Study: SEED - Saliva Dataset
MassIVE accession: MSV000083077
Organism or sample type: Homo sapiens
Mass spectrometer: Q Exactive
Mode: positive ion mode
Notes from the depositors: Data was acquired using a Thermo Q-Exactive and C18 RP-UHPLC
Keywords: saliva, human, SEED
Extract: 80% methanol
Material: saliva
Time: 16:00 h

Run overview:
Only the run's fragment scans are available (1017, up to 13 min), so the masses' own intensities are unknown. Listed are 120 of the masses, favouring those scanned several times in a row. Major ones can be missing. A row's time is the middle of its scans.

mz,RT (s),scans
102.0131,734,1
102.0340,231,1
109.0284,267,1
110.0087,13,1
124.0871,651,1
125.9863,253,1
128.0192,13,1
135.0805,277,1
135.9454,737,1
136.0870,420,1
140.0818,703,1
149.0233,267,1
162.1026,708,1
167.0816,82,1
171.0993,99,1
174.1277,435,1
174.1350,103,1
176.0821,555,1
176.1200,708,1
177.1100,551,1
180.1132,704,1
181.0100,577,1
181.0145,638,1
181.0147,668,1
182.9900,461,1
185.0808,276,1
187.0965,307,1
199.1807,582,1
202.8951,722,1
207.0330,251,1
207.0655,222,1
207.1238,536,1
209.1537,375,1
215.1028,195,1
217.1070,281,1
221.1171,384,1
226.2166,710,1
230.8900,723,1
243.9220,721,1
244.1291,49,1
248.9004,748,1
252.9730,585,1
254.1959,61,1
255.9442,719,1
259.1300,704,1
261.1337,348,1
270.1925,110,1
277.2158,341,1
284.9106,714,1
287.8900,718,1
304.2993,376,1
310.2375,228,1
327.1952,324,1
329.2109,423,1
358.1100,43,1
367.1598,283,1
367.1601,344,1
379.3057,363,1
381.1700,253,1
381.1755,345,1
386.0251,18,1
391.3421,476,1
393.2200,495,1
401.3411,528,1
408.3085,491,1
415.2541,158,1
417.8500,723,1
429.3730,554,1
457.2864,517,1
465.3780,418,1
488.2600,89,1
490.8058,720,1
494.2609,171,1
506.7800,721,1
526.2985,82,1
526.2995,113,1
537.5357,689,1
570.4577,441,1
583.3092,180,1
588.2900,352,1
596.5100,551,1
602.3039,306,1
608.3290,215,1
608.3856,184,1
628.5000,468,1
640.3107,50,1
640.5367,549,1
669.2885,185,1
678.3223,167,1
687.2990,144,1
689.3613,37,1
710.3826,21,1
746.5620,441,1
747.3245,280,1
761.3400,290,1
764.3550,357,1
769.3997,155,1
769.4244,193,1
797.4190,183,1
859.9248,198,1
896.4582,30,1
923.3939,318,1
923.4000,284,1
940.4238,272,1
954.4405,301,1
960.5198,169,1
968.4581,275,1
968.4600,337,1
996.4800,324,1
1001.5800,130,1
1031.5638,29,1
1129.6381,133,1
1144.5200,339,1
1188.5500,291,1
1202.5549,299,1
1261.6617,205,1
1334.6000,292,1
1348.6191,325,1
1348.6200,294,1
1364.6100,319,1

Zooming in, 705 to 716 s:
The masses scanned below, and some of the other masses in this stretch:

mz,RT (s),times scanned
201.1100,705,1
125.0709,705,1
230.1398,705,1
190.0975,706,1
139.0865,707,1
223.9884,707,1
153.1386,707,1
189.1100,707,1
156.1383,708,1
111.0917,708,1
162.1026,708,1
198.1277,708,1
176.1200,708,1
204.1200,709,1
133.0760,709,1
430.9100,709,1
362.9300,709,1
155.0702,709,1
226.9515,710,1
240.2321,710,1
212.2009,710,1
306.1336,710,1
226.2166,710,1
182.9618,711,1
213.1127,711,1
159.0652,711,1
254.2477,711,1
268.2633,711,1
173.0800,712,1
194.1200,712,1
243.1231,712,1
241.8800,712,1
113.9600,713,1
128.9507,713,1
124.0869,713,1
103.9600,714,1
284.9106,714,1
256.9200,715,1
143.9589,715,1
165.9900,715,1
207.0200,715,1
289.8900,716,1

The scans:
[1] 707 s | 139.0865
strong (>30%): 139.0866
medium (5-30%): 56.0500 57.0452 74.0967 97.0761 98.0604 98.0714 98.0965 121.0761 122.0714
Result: Best ion formula, uncertain: C7H11N2O+. (p = 0.81).
Assigned peaks: 56.0500 = C3H6N+ (C4H5NO lost); 57.0452 = C2H5N2+ (C5H6O lost); 97.0761 = C5H9N2+ (C2H2O lost); 98.0604 = C5H8NO+ (C2H3N lost); 121.0761 = C7H9N2+ (H2O lost); 139.0866 = C7H11N2O+ precursor

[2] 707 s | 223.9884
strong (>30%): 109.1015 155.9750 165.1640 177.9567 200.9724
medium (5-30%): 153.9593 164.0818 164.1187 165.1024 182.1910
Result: Likely inorganic or metal-containing ion. (p = 0.80)

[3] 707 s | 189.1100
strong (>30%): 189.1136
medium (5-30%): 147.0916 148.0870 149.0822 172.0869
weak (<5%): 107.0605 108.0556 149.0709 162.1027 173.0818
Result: By mass alone: 108.0556 C5H6N3+, 107.0605 C6H7N2+. Formula: undetermined. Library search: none.

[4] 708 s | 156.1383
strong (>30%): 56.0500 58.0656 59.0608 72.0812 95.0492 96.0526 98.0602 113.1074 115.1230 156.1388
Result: C9H18NO+; most likely C9H17NO as [M+H]+. No structure assigned.

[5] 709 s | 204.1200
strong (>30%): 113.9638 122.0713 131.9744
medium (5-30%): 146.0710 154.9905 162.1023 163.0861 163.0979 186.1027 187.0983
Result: Formula: undetermined. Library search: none.

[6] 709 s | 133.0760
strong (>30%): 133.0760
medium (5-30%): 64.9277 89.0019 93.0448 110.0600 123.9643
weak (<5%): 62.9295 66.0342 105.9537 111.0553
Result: Composition C8H9N2+; not identified further. Another ion of the same compound would help confirm this.

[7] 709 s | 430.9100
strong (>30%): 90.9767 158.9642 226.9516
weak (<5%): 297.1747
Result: Likely salt cluster ion. (p = 0.80)

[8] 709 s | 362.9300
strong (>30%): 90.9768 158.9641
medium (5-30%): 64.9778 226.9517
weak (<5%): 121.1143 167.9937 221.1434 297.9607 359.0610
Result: Likely salt cluster ion. (p = 0.97)

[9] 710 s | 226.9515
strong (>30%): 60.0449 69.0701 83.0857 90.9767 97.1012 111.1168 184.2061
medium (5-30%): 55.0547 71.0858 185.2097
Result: Likely salt cluster ion. (p = 0.95)

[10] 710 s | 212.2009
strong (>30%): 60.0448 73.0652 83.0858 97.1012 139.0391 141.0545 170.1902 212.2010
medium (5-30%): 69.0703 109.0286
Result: Composition C13H26NO+; not identified further. (p = 1.00).
Assigned peaks: 60.0448 = C2H6NO+ (C11H20 lost); 69.0703 = C5H9+ (C8H17NO lost); 73.0652 = C4H9O+ (C9H17N lost); 83.0858 = C6H11+ (C7H15NO lost); 97.1012 = C7H13+ (C6H13NO lost); 170.1902 = C11H24N+ (C2H2O lost); 212.2010 = C13H26NO+ precursor

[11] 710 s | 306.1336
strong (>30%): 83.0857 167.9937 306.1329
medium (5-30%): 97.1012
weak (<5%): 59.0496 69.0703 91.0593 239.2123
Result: Best ion formula, uncertain: C17H24NS2+. (p = 0.51).
Assigned peaks: 69.0703 = C5H9+; 83.0857 = C6H11+; 97.1012 = C7H13+; 167.9937 = C7H6NS2+ (C10H18 lost); 306.1329 = C17H24NS2+ precursor

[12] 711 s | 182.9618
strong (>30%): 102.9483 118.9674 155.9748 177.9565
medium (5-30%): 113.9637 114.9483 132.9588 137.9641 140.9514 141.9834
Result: Likely inorganic or metal-containing ion. (p = 0.80)

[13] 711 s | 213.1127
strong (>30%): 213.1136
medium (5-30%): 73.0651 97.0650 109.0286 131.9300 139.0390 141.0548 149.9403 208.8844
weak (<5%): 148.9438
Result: C11H17O4+; most likely C11H16O4 as [M+H]+. No structure assigned. This scan alone may not settle the call. (p = 0.78).
Assigned peaks: 73.0651 = C4H9O+ (C7H8O3 lost); 97.0650 = C6H9O+ (C5H8O3 lost); 109.0286 = C6H5O2+ (C5H12O2 lost); 139.0390 = C7H7O3+ (C4H10O lost); 141.0548 = C7H9O3+ (C4H8O lost); 213.1136 = C11H17O4+ precursor

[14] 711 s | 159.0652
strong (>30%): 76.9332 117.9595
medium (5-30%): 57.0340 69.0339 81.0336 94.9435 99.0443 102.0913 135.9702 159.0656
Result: C7H11O4+; most likely C7H10O4 as [M+H]+. No structure assigned. Some main peaks are unassigned, so the spectrum may be mixed.

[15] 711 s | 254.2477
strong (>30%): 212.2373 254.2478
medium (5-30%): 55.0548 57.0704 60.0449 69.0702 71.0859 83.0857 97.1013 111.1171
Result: C16H32NO+; most likely C16H31NO as [M+H]+. No structure assigned. (p = 0.81).
Assigned peaks: 55.0548 = C4H7+ (C12H25NO lost); 57.0704 = C4H9+ (C12H23NO lost); 60.0449 = C2H6NO+ (C14H26 lost); 69.0702 = C5H9+ (C11H23NO lost); 71.0859 = C5H11+ (C11H21NO lost); 83.0857 = C6H11+ (C10H21NO lost); 97.1013 = C7H13+ (C9H19NO lost); 111.1171 = C8H15+ (C8H17NO lost); 212.2373 = C14H30N+ (C2H2O lost); 254.2478 = C16H32NO+ precursor

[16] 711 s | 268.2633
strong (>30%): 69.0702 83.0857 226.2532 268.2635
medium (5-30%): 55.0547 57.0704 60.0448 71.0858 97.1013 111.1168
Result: Best ion formula, uncertain: C17H34NO+. (p = 0.88).
Assigned peaks: 55.0547 = C4H7+; 57.0704 = C4H9+; 60.0448 = C2H6NO+; 69.0702 = C5H9+ (C12H25NO lost); 71.0858 = C5H11+ (C12H23NO lost); 83.0857 = C6H11+ (C11H23NO lost); 97.1013 = C7H13+ (C10H21NO lost); 111.1168 = C8H15+ (C9H19NO lost); 226.2532 = C15H32N+ (C2H2O lost); 268.2635 = C17H34NO+ precursor

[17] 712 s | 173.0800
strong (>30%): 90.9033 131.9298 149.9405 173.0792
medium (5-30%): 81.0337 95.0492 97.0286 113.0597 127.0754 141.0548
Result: Mass differences fit CH4O to 141.0548, CH2O2 to 127.0754, C2H4O2 to 113.0597. By mass alone: 141.0548 C7H9O3+, 113.0597 C6H9O2+, 97.0286 C5H5O2+, 95.0492 C6H7O+, 81.0337 C5H5O+. Formula: undetermined. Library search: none.

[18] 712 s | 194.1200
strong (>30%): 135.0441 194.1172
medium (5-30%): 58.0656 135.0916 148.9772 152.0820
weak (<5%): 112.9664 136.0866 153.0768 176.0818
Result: C11H16NO2+; most likely C11H15NO2 as [M+H]+. No structure assigned. (p = 0.86).
Assigned peaks: 58.0656 = C3H8N+ (C8H8O2 lost); 135.0441 = C8H7O2+ (C3H9N lost); 194.1172 = C11H16NO2+ precursor

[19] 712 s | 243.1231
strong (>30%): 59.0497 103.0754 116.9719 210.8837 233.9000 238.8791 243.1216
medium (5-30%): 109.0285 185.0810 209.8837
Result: By mass alone: 109.0285 C6H5O2+, 59.0497 C3H7O+. Formula: undetermined. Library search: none.

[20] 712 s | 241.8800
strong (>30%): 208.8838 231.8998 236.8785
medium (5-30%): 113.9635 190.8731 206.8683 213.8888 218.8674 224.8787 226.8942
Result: Likely inorganic or metal-containing ion. (p = 0.80)

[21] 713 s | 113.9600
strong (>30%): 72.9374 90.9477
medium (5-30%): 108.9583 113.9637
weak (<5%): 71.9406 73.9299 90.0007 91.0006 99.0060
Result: Likely inorganic or metal-containing ion. (p = 0.80)

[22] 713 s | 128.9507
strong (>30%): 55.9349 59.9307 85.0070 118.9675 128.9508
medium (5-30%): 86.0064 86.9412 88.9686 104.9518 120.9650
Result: Likely inorganic or metal-containing ion. (p = 0.80)

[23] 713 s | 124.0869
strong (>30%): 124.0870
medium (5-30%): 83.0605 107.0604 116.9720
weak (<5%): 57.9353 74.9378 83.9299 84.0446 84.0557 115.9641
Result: Composition C6H10N3+; not identified further.

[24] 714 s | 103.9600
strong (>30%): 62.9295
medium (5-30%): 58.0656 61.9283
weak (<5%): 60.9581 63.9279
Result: Likely inorganic or metal-containing ion. (p = 0.80)

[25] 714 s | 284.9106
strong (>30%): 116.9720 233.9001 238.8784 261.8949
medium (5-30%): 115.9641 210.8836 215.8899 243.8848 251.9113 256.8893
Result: Likely inorganic or metal-containing ion. (p = 0.80)

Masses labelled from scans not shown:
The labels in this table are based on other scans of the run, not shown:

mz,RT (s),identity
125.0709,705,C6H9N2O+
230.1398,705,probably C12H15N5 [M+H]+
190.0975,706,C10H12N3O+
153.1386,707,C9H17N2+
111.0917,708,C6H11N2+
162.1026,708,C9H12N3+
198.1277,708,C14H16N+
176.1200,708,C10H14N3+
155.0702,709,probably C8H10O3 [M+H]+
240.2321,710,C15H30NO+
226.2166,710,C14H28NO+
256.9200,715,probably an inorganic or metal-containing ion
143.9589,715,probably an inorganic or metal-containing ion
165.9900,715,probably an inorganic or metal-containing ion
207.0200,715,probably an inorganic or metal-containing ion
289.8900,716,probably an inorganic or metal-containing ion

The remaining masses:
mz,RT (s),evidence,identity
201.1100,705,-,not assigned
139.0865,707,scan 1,tentatively C7H11N2O+
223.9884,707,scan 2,probably an inorganic or metal-containing ion
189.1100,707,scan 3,not assigned
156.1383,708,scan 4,probably C9H17NO [M+H]+
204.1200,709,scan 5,not assigned
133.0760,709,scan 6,probably C8H9N2+
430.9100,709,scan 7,probably a salt cluster ion
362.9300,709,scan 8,probably a salt cluster ion
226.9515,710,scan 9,probably a salt cluster ion
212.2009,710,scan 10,C13H26NO+
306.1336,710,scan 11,tentatively C17H24NS2+
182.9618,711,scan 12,probably an inorganic or metal-containing ion
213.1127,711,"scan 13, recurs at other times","probably C11H16O4 [M+H]+ (perhaps background, or a peak's tail)"
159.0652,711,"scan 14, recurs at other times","probably C7H10O4 [M+H]+ (the spectrum may be mixed) (perhaps background, or a peak's tail)"
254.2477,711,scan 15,probably C16H31NO [M+H]+
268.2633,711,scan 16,tentatively C17H34NO+
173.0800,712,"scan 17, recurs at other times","not assigned (perhaps background, or a peak's tail)"
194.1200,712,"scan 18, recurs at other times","probably C11H15NO2 [M+H]+ (perhaps background, or a peak's tail)"
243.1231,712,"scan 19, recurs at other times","not assigned (perhaps background, or a peak's tail)"
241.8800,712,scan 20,probably an inorganic or metal-containing ion
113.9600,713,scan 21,probably an inorganic or metal-containing ion
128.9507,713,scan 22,probably an inorganic or metal-containing ion
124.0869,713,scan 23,probably C6H10N3+
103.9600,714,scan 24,probably an inorganic or metal-containing ion
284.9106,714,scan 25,probably an inorganic or metal-containing ion